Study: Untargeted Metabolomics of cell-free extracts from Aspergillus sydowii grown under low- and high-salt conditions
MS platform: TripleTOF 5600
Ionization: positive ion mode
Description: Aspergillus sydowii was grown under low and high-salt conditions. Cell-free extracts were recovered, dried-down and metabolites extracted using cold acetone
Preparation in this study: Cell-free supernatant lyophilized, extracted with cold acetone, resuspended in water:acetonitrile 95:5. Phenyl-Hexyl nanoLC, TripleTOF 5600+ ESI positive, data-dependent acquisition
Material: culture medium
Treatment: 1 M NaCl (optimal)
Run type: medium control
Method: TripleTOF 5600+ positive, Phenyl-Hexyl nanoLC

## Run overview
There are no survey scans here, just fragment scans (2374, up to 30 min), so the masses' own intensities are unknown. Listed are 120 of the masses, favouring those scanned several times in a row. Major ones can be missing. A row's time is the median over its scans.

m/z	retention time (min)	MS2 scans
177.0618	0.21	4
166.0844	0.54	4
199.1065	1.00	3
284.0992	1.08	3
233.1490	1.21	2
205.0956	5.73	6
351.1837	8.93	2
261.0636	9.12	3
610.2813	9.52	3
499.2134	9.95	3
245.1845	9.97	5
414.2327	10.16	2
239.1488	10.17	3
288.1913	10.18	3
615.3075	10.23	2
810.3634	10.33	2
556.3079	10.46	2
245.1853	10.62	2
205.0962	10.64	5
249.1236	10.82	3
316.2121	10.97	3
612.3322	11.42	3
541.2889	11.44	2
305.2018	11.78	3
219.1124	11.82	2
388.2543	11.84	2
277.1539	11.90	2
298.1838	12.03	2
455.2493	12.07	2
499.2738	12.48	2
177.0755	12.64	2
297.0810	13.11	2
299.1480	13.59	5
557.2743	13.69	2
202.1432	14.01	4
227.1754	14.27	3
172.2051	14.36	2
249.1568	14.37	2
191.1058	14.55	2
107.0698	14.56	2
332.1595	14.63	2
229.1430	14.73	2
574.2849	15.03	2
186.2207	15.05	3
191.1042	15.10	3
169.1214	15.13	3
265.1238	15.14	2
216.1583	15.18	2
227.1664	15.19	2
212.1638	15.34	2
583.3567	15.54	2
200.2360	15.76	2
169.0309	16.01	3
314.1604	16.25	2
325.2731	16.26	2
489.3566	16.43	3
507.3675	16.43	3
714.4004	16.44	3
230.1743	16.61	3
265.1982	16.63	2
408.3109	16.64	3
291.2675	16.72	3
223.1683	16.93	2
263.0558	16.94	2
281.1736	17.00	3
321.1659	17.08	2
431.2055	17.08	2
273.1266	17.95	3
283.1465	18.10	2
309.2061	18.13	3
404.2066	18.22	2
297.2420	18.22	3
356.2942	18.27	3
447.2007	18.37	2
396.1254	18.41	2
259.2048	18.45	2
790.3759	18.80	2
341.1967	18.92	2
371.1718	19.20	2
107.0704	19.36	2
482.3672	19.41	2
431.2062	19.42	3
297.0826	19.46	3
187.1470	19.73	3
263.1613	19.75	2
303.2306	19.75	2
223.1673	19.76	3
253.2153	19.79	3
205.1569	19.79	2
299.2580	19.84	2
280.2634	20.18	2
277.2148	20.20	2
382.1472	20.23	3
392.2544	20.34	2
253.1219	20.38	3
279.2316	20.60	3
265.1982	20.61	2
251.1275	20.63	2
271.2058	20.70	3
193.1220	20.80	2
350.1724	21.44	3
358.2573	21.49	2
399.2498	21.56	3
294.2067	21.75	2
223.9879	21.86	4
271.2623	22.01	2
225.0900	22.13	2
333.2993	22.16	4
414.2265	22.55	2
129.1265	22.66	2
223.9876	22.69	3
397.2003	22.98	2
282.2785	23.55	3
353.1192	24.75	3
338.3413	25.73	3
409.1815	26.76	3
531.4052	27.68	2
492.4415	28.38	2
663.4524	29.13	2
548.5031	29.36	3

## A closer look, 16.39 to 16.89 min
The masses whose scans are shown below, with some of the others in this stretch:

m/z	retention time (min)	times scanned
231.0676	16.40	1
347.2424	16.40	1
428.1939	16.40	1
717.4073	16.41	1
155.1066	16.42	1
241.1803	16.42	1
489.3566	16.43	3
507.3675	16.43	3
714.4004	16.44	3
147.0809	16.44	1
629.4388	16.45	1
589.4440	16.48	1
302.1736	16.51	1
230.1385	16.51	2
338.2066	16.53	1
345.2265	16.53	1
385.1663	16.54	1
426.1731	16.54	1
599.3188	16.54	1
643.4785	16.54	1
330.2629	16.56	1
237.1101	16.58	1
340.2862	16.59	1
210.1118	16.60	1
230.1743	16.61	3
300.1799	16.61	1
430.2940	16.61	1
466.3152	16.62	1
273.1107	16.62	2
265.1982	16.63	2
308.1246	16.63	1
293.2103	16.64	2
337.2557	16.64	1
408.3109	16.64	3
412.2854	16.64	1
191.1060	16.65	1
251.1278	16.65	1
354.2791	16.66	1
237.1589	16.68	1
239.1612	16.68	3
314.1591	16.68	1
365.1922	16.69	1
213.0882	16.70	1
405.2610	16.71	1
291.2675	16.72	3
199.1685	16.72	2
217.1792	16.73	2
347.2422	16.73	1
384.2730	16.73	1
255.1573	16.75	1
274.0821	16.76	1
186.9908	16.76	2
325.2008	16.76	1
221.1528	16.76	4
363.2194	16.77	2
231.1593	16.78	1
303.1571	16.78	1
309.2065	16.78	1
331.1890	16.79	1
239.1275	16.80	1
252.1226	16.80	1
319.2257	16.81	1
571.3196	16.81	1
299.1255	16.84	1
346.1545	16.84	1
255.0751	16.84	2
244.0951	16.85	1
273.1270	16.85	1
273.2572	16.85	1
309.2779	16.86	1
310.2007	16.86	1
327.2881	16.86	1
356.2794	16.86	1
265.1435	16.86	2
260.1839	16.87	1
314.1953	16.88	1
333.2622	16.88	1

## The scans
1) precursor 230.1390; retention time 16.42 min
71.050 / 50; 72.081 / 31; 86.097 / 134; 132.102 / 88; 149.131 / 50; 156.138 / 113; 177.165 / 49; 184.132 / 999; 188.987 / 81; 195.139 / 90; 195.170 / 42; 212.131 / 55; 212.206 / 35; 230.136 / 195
C11H20NO4+; most likely C11H19NO4 as [M+H]+. No structure assigned.
Peak assignments:
  71.050 C4H7O+
  86.097 C5H12N+
  132.102 C6H14NO2+ (loss of C5H6O2)
  156.138 C9H18NO+ (loss of C2H2O3)
  184.132 C10H18NO2+ (loss of CH2O2)

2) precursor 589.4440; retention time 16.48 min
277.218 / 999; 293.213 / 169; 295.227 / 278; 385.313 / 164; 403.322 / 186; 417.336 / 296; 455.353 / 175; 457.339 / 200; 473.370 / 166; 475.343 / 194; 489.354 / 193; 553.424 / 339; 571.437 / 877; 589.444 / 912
Best ion formula, uncertain: C36H61O6+.
Peak assignments:
  277.218 C18H29O2+
  293.213 C18H29O3+
  295.227 C18H31O3+
  385.313 C26H41O2+
  403.322 C26H43O3+
  417.336 C27H45O3+
  455.353 C30H47O3+
  475.343 C29H47O5+
  489.354 C30H49O5+
  553.424 C36H57O4+ (loss of 2 H2O)
  571.437 C36H59O5+ (loss of H2O)
  589.444 C36H61O6+ (precursor)

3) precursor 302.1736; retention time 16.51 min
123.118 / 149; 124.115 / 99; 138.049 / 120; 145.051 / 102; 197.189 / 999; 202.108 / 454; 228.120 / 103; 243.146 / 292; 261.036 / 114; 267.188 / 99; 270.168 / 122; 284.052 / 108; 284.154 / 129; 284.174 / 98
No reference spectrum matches. Formula: undetermined. Low-mass fragments fit 123.118 C9H15+.

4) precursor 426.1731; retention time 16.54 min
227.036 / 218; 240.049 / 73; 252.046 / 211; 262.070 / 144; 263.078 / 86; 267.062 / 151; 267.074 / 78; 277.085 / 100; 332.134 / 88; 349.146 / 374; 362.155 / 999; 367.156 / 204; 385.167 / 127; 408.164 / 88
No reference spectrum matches. Formula: undetermined. Neutral losses: CH2O2 + H2O to 362.155.

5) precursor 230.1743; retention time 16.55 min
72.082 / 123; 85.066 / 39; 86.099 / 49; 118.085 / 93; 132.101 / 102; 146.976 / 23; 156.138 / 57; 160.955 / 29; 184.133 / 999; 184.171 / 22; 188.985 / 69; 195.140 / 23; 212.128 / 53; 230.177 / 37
C12H24NO3+; most likely C12H23NO3 as [M+H]+. No structure assigned. Likely class: Carboxylic acids and derivatives.
Peak assignments:
  72.082 C4H10N+
  118.085 C5H12NO2+
  132.101 C6H14NO2+ (loss of C6H10O)
  156.138 C9H18NO+ (loss of C3H6O2)
  184.133 C10H18NO2+ (loss of C2H6O)
  230.177 C12H24NO3+ (precursor)

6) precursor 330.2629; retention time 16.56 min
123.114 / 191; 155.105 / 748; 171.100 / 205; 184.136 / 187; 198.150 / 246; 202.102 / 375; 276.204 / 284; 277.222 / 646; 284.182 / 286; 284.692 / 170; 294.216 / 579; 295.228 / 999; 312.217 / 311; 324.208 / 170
Composition C18H36NO4+; not identified further.
Peak assignments:
  155.105 C9H15O2+
  171.100 C9H15O3+
  198.150 C11H20NO2+
  295.228 C18H31O3+ (loss of H2O + NH3)

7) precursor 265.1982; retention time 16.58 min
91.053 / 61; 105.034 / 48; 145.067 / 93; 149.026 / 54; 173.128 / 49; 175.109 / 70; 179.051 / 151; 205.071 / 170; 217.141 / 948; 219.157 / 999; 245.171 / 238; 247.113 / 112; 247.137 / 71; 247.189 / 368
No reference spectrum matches. Formula: undetermined. Neutral losses: H2O to 247.189, C2H6O to 219.157.

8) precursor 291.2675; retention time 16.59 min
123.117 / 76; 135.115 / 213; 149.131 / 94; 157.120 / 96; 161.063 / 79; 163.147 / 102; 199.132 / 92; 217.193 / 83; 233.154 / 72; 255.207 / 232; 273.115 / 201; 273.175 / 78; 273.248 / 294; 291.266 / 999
Best ion formula, uncertain: C20H35O+.

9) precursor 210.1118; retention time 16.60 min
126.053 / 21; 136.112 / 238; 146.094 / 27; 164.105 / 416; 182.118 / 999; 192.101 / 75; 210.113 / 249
C11H16NO3+; most likely C11H15NO3 as [M+H]+. No structure assigned.
Peak assignments:
  136.112 C9H14N+ (loss of C2H2O3)
  164.105 C10H14NO+ (loss of CH2O2)
  182.118 C10H16NO2+ (loss of CO)
  192.101 C11H14NO2+ (loss of H2O)
  210.113 C11H16NO3+ (precursor)

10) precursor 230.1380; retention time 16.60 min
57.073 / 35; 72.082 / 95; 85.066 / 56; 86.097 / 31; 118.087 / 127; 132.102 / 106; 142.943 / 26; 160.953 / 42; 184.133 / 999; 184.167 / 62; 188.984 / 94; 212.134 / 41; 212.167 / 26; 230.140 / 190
C11H20NO4+; most likely C11H19NO4 as [M+H]+. No structure assigned. Likely class: Carboxylic acids and derivatives.
Peak assignments:
  72.082 C4H10N+
  85.066 C5H9O+
  118.087 C5H12NO2+
  132.102 C6H14NO2+ (loss of C5H6O2)
  184.133 C10H18NO2+ (loss of CH2O2)
  230.140 C11H20NO4+ (precursor)

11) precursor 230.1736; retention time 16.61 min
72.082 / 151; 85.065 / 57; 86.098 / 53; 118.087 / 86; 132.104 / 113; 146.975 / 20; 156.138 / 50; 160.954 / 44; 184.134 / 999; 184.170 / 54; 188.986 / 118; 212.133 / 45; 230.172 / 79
C12H24NO3+; most likely C12H23NO3 as [M+H]+. No structure assigned. Likely class: Carboxylic acids and derivatives.
Peak assignments:
  72.082 C4H10N+
  85.065 C5H9O+
  86.098 C5H12N+
  118.087 C5H12NO2+
  132.104 C6H14NO2+ (loss of C6H10O)
  156.138 C9H18NO+ (loss of C3H6O2)
  184.134 C10H18NO2+ (loss of C2H6O)
  184.170 C11H22NO+ (loss of CH2O2)

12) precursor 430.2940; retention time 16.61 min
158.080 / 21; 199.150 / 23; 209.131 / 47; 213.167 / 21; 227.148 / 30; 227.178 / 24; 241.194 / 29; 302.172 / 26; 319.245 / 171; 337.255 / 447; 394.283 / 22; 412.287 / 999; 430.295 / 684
Composition C26H40NO4+; not identified further.
Peak assignments:
  209.131 C16H17+
  319.245 C24H31+
  337.255 C24H33O+ (loss of C2H7NO3)
  412.287 C26H38NO3+ (loss of H2O)
  430.295 C26H40NO4+ (precursor)

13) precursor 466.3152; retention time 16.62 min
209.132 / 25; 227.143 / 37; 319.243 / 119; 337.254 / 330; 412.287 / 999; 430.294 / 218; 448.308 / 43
[M+H]+ of glycocholic acid (C26H43NO6); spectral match. CC(CCC(=O)NCC(=O)O)C1CCC2C3C(O)CC4CC(O)CCC4(C)C3CC(O)C12C A positional isomer or stereoisomer could give the same spectrum.
Peak assignments:
  209.132 C16H17+
  227.143 C16H19O+
  319.243 C24H31+
  337.254 C24H33O+
  412.287 C26H38NO3+ (loss of 3 H2O)
  430.294 C26H40NO4+ (loss of 2 H2O)

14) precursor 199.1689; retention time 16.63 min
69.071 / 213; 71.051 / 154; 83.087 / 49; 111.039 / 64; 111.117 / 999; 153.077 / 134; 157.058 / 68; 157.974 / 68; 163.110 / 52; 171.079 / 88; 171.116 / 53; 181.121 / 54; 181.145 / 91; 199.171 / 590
Composition C12H23O2+; not identified further.
Peak assignments:
  69.071 C5H9+
  71.051 C4H7O+
  83.087 C6H11+
  111.117 C8H15+ (loss of C4H8O2)
  199.171 C12H23O2+ (precursor)

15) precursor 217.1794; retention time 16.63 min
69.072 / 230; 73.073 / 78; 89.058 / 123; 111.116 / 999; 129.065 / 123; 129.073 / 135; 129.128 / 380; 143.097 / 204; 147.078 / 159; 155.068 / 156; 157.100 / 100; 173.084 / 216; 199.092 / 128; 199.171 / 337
C12H25O3+; most likely C12H24O3 as [M+H]+. No structure assigned.
Peak assignments:
  69.072 C5H9+
  111.116 C8H15+
  129.128 C8H17O+ (loss of C4H8O2)
  199.171 C12H23O2+ (loss of H2O)
Structure candidates for C12H24O3 [M+H]+, most likely first:
  0.19 CC(C)C(=O)OCC(C)(C)C(O)C(C)C
  0.03 3-hydroxy-2,4,4-trimethylpentyl 2-methylpropanoate, CC(C)C(=O)OCC(C)C(O)C(C)(C)C
  0.03 Propanoic acid, 2-methyl-, 2-ethyl-3-hydroxyhexyl ester, CCCC(O)C(CC)COC(=O)C(C)C
  0.75 none of these

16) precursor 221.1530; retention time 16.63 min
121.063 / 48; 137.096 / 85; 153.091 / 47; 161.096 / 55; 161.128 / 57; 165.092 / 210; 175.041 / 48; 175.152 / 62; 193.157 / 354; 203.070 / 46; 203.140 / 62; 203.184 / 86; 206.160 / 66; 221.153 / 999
C14H21O2+; most likely C14H20O2 as [M+H]+. No structure assigned. A better scan would help confirm this.
Peak assignments:
  137.096 C9H13O+ (loss of C5H8O)
  153.091 C9H13O2+ (loss of C5H8)
  161.096 C11H13O+ (loss of C3H8O)
  165.092 C10H13O2+ (loss of C4H8)
  193.157 C13H21O+ (loss of CO)
  221.153 C14H21O2+ (precursor)

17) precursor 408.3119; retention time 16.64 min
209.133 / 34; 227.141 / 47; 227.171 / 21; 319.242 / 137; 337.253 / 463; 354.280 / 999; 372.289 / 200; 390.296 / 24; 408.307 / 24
[M+H]+ of C24H41NO4; best candidate, uncertain: CC(CCC(N)=O)C1CCC2C3C(O)CC4CC(O)CCC4(C)C3CC(O)C12C. Likely class: Steroids and steroid derivatives.
Peak assignments:
  319.242 C24H31+
  337.253 C24H33O+
  354.280 C24H36NO+ (loss of 3 H2O)
  372.289 C24H38NO2+ (loss of 2 H2O)
  408.307 C24H42NO4+ (precursor)
Structure candidates for C24H41NO4 [M+H]+, most likely first:
  0.56 CC(CCC(N)=O)C1CCC2C3C(O)CC4CC(O)CCC4(C)C3CC(O)C12C
  0.06 CC(CCC(=O)O)C1CCC2C3C(O)CC4CC(N)CCC4(C)C3CC(O)C12C
  0.38 none of these

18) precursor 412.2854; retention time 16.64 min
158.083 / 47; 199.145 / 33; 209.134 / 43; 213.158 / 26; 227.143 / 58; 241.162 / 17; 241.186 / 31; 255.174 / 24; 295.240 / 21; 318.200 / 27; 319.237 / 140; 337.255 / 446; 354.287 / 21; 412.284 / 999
Composition C26H38NO3+; not identified further. Possibly formed in the source.
Peak assignments:
  158.083 C7H12NO3+
  209.134 C16H17+
  227.143 C16H19O+
  255.174 C18H23O+
  295.240 C22H31+
  337.255 C24H33O+ (loss of C2H5NO2)
  412.284 C26H38NO3+ (precursor)

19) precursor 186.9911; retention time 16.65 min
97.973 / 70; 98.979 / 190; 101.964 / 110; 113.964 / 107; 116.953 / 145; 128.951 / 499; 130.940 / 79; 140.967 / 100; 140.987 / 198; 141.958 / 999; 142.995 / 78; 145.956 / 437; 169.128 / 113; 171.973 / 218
Reads as inorganic or metal-containing ion.

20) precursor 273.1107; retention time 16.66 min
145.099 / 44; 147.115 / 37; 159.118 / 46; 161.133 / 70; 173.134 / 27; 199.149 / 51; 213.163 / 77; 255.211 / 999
Best ion formula, uncertain: C14H18NaO4+. This ion alone may not settle the call.

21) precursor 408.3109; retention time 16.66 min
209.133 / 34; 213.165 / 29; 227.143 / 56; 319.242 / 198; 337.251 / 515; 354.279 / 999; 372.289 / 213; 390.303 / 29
[M+H]+ of C24H41NO4; best candidate, uncertain: CC(CCC(N)=O)C1CCC2C3C(O)CC4CC(O)CCC4(C)C3CC(O)C12C.
Peak assignments:
  319.242 C24H31+
  337.251 C24H33O+
  354.279 C24H36NO+ (loss of 3 H2O)
  372.289 C24H38NO2+ (loss of 2 H2O)
Structure candidates for C24H41NO4 [M+H]+, most likely first:
  0.56 CC(CCC(N)=O)C1CCC2C3C(O)CC4CC(O)CCC4(C)C3CC(O)C12C
  0.06 CC(CCC(=O)O)C1CCC2C3C(O)CC4CC(N)CCC4(C)C3CC(O)C12C
  0.38 none of these

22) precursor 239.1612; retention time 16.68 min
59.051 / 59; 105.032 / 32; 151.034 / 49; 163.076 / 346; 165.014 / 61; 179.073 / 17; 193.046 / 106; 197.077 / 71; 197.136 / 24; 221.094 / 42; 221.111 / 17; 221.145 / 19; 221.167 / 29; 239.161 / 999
Best ion formula, uncertain: C12H24NaO3+. This spectrum alone may not be enough to confirm it.

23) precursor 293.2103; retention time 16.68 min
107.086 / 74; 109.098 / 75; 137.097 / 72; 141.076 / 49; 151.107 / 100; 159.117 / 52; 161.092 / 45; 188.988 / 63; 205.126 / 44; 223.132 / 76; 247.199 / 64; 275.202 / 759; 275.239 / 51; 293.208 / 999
C18H29O3+; most likely C18H28O3 as [M+H]+. No structure assigned.
Peak assignments:
  107.086 C8H11+
  137.097 C9H13O+
  159.117 C12H15+
  223.132 C13H19O3+ (loss of C5H10)
  275.202 C18H27O2+ (loss of H2O)
  293.208 C18H29O3+ (precursor)

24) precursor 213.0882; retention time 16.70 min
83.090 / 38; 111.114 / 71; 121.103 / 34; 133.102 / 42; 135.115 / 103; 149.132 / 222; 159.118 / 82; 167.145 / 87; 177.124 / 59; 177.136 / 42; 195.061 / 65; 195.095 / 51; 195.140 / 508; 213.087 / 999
Composition C12H14NaO2+; not identified further. This ion alone may not settle the call.

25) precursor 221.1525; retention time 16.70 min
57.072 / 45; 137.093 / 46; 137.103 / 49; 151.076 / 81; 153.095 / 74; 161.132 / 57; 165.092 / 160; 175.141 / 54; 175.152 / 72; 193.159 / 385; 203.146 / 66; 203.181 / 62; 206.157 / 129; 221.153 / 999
C14H21O2+; most likely C14H20O2 as [M+H]+. No structure assigned.
Peak assignments:
  151.076 C9H11O2+ (loss of C5H10)
  161.132 C12H17+ (loss of C2H4O2)
  165.092 C10H13O2+ (loss of C4H8)
  193.159 C13H21O+ (loss of CO)
  221.153 C14H21O2+ (precursor)

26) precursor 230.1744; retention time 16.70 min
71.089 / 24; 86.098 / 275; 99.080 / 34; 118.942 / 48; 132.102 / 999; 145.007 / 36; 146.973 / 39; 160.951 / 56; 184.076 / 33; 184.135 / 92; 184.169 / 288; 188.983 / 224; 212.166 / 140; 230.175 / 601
C12H24NO3+; most likely C12H23NO3 as [M+H]+. No structure assigned. A better scan would help confirm this.
Peak assignments:
  132.102 C6H14NO2+ (loss of C6H10O)
  184.135 C10H18NO2+ (loss of C2H6O)
  184.169 C11H22NO+ (loss of CH2O2)
  212.166 C12H22NO2+ (loss of H2O)
  230.175 C12H24NO3+ (precursor)

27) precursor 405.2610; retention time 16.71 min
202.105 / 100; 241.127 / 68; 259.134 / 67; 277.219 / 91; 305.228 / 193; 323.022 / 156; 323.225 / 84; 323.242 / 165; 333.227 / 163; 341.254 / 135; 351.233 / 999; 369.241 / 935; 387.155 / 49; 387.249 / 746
Formula C24H36O5, ion [M+H]+. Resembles 3a-7,12-diketo-cholanic-acid (CC(CCC(=O)O)C1CCC2C3C(=O)CC4CC(O)CCC4(C)C3CC(=O)C12C) but not peak for peak; possibly an isomer.
Peak assignments:
  259.134 C16H19O3+
  305.228 C23H29+
  351.233 C24H31O2+ (loss of 3 H2O)
  369.241 C24H33O3+ (loss of 2 H2O)
  387.249 C24H35O4+ (loss of H2O)

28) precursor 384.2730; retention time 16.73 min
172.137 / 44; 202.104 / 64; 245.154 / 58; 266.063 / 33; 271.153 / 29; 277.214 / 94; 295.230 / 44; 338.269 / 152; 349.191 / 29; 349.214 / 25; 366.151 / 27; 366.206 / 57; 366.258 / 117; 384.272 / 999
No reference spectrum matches. Formula: undetermined. Neutral losses: CH2O2 to 338.269.

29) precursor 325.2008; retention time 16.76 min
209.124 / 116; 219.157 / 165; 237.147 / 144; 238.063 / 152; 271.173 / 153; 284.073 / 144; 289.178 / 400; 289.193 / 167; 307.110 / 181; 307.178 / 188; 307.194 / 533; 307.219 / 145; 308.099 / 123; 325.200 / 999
Best ion formula, uncertain: C18H29O5+.

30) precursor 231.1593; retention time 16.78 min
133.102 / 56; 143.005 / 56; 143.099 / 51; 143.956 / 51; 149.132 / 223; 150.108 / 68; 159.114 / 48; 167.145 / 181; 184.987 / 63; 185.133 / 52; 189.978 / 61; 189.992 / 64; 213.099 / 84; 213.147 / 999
Composition C12H23O4+; not identified further. This ion alone may not settle the call.
Peak assignments:
  133.102 C10H13+
  149.132 C11H17+
  167.145 C11H19O+ (loss of CH2O2 + H2O)
  213.147 C12H21O3+ (loss of H2O)

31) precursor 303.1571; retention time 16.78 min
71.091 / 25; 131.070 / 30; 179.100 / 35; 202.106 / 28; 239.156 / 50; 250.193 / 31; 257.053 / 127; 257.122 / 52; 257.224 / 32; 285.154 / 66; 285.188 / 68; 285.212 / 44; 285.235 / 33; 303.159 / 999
Best ion formula, uncertain: C16H24NaO4+. This ion alone may not settle the call.

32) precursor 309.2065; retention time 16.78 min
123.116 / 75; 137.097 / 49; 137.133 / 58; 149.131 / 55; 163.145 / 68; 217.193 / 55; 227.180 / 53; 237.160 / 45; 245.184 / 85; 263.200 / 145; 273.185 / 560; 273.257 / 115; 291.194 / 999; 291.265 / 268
C18H29O4+; most likely C18H28O4 as [M+H]+. No structure assigned.
Peak assignments:
  123.116 C9H15+
  137.097 C9H13O+
  137.133 C10H17+
  149.131 C11H17+
  217.193 C16H25+ (loss of C2H4O4)
  227.180 C17H23+
  263.200 C17H27O2+ (loss of CH2O2)
  273.185 C18H25O2+ (loss of 2 H2O)
  291.194 C18H27O3+ (loss of H2O)

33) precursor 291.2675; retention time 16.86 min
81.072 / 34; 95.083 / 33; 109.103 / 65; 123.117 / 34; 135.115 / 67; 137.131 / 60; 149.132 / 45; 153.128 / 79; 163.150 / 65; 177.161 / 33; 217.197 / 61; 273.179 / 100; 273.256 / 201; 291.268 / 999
Composition C20H35O+; not identified further.
Peak assignments:
  109.103 C8H13+
  123.117 C9H15+
  137.131 C10H17+
  149.132 C11H17+
  153.128 C10H17O+
  217.197 C16H25+ (loss of C4H10O)
  273.256 C20H33+ (loss of H2O)
  291.268 C20H35O+ (precursor)
Structure candidates for C20H36O2 [M+H-H2O]+, most likely first:
  0.07 Sclareol, C=CC(C)(O)CCC1C(C)(O)CCC2C(C)(C)CCCC21C
  0.93 none of these

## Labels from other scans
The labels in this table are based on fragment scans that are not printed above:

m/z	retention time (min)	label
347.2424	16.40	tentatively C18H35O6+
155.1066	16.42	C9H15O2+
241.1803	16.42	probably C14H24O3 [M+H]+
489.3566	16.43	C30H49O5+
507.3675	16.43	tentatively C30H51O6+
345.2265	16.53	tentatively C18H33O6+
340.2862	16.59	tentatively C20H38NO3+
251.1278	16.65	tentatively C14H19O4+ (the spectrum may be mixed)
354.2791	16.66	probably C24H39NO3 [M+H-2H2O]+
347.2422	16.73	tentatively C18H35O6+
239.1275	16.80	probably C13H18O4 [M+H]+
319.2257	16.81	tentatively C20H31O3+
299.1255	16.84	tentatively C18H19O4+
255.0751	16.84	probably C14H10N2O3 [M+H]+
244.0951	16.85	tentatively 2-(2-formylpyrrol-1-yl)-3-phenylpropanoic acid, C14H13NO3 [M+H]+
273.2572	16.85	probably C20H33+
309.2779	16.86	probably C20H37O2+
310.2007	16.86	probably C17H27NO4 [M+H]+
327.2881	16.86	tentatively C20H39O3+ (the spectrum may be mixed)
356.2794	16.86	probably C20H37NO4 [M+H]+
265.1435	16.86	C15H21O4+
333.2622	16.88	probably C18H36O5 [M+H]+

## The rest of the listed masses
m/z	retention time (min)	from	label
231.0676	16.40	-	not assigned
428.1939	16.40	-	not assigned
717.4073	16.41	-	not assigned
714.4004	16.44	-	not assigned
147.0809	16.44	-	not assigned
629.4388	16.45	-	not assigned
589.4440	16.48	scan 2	tentatively C36H61O6+
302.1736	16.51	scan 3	not assigned
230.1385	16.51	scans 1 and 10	probably C11H19NO4 [M+H]+
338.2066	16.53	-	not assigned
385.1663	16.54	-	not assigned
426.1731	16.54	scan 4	not assigned
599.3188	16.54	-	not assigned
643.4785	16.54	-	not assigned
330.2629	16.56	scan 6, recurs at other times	C18H36NO4+ (perhaps background, or a peak's tail)
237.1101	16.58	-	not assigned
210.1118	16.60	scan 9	probably C11H15NO3 [M+H]+
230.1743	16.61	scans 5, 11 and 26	probably C12H23NO3 [M+H]+
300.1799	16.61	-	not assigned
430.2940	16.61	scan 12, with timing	probably [M+H-2H2O]+ of the molecule that gives 466.3152 (putatively glycocholic acid)
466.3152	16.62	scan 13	putatively glycocholic acid, C26H43NO6 [M+H]+
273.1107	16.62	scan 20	tentatively C14H18NaO4+
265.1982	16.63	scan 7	not assigned
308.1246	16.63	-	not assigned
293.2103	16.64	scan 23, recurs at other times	probably C18H28O3 [M+H]+ (perhaps background, or a peak's tail)
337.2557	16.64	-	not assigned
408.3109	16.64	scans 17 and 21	tentatively CC(CCC(N)=O)C1CCC2C3C(O)CC4CC(O)CCC4(C)C3CC(O)C12C, C24H41NO4 [M+H]+
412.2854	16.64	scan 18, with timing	C26H38NO3+, though it may just be [M+Na]+ of the molecule that gives 354.2791 (C24H39NO3)
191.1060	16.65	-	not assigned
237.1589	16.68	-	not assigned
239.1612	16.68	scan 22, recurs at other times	tentatively C12H24NaO3+ (perhaps background, or a peak's tail)
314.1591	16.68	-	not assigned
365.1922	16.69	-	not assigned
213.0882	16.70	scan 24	probably C12H14NaO2+
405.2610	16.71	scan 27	tentatively 3a-7,12-diketo-cholanic-acid or an isomer, C24H36O5 [M+H]+
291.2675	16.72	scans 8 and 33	tentatively C20H35O+
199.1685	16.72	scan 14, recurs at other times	C12H23O2+ (perhaps background, or a peak's tail)
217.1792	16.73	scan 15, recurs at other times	probably C12H24O3 [M+H]+ (perhaps background, or a peak's tail)
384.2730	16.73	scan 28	not assigned
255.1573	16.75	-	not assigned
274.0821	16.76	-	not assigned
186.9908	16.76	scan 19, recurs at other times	probably an inorganic or metal-containing ion (perhaps background, or a peak's tail)
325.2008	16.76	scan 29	tentatively C18H29O5+
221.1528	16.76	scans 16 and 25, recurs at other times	probably C14H20O2 [M+H]+ (perhaps background, or a peak's tail)
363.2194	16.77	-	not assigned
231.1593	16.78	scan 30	probably C12H23O4+
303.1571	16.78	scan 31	tentatively C16H24NaO4+
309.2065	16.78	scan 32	probably C18H28O4 [M+H]+
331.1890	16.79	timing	probably [M+Na]+ of the molecule that gives 309.2065 (C18H28O4)
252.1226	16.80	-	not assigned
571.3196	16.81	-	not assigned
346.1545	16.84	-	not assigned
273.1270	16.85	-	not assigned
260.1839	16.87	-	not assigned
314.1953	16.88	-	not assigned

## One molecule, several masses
- At 16.62 min, 2 masses probably come from one molecule, putatively glycocholic acid (C26H43NO6): 466.3152 [M+H]+ and 430.2940 [M+H-2H2O]+.
- At 16.78 min, 2 masses probably come from one molecule, C18H28O4: 309.2065 [M+H]+ and 331.1890 [M+Na]+.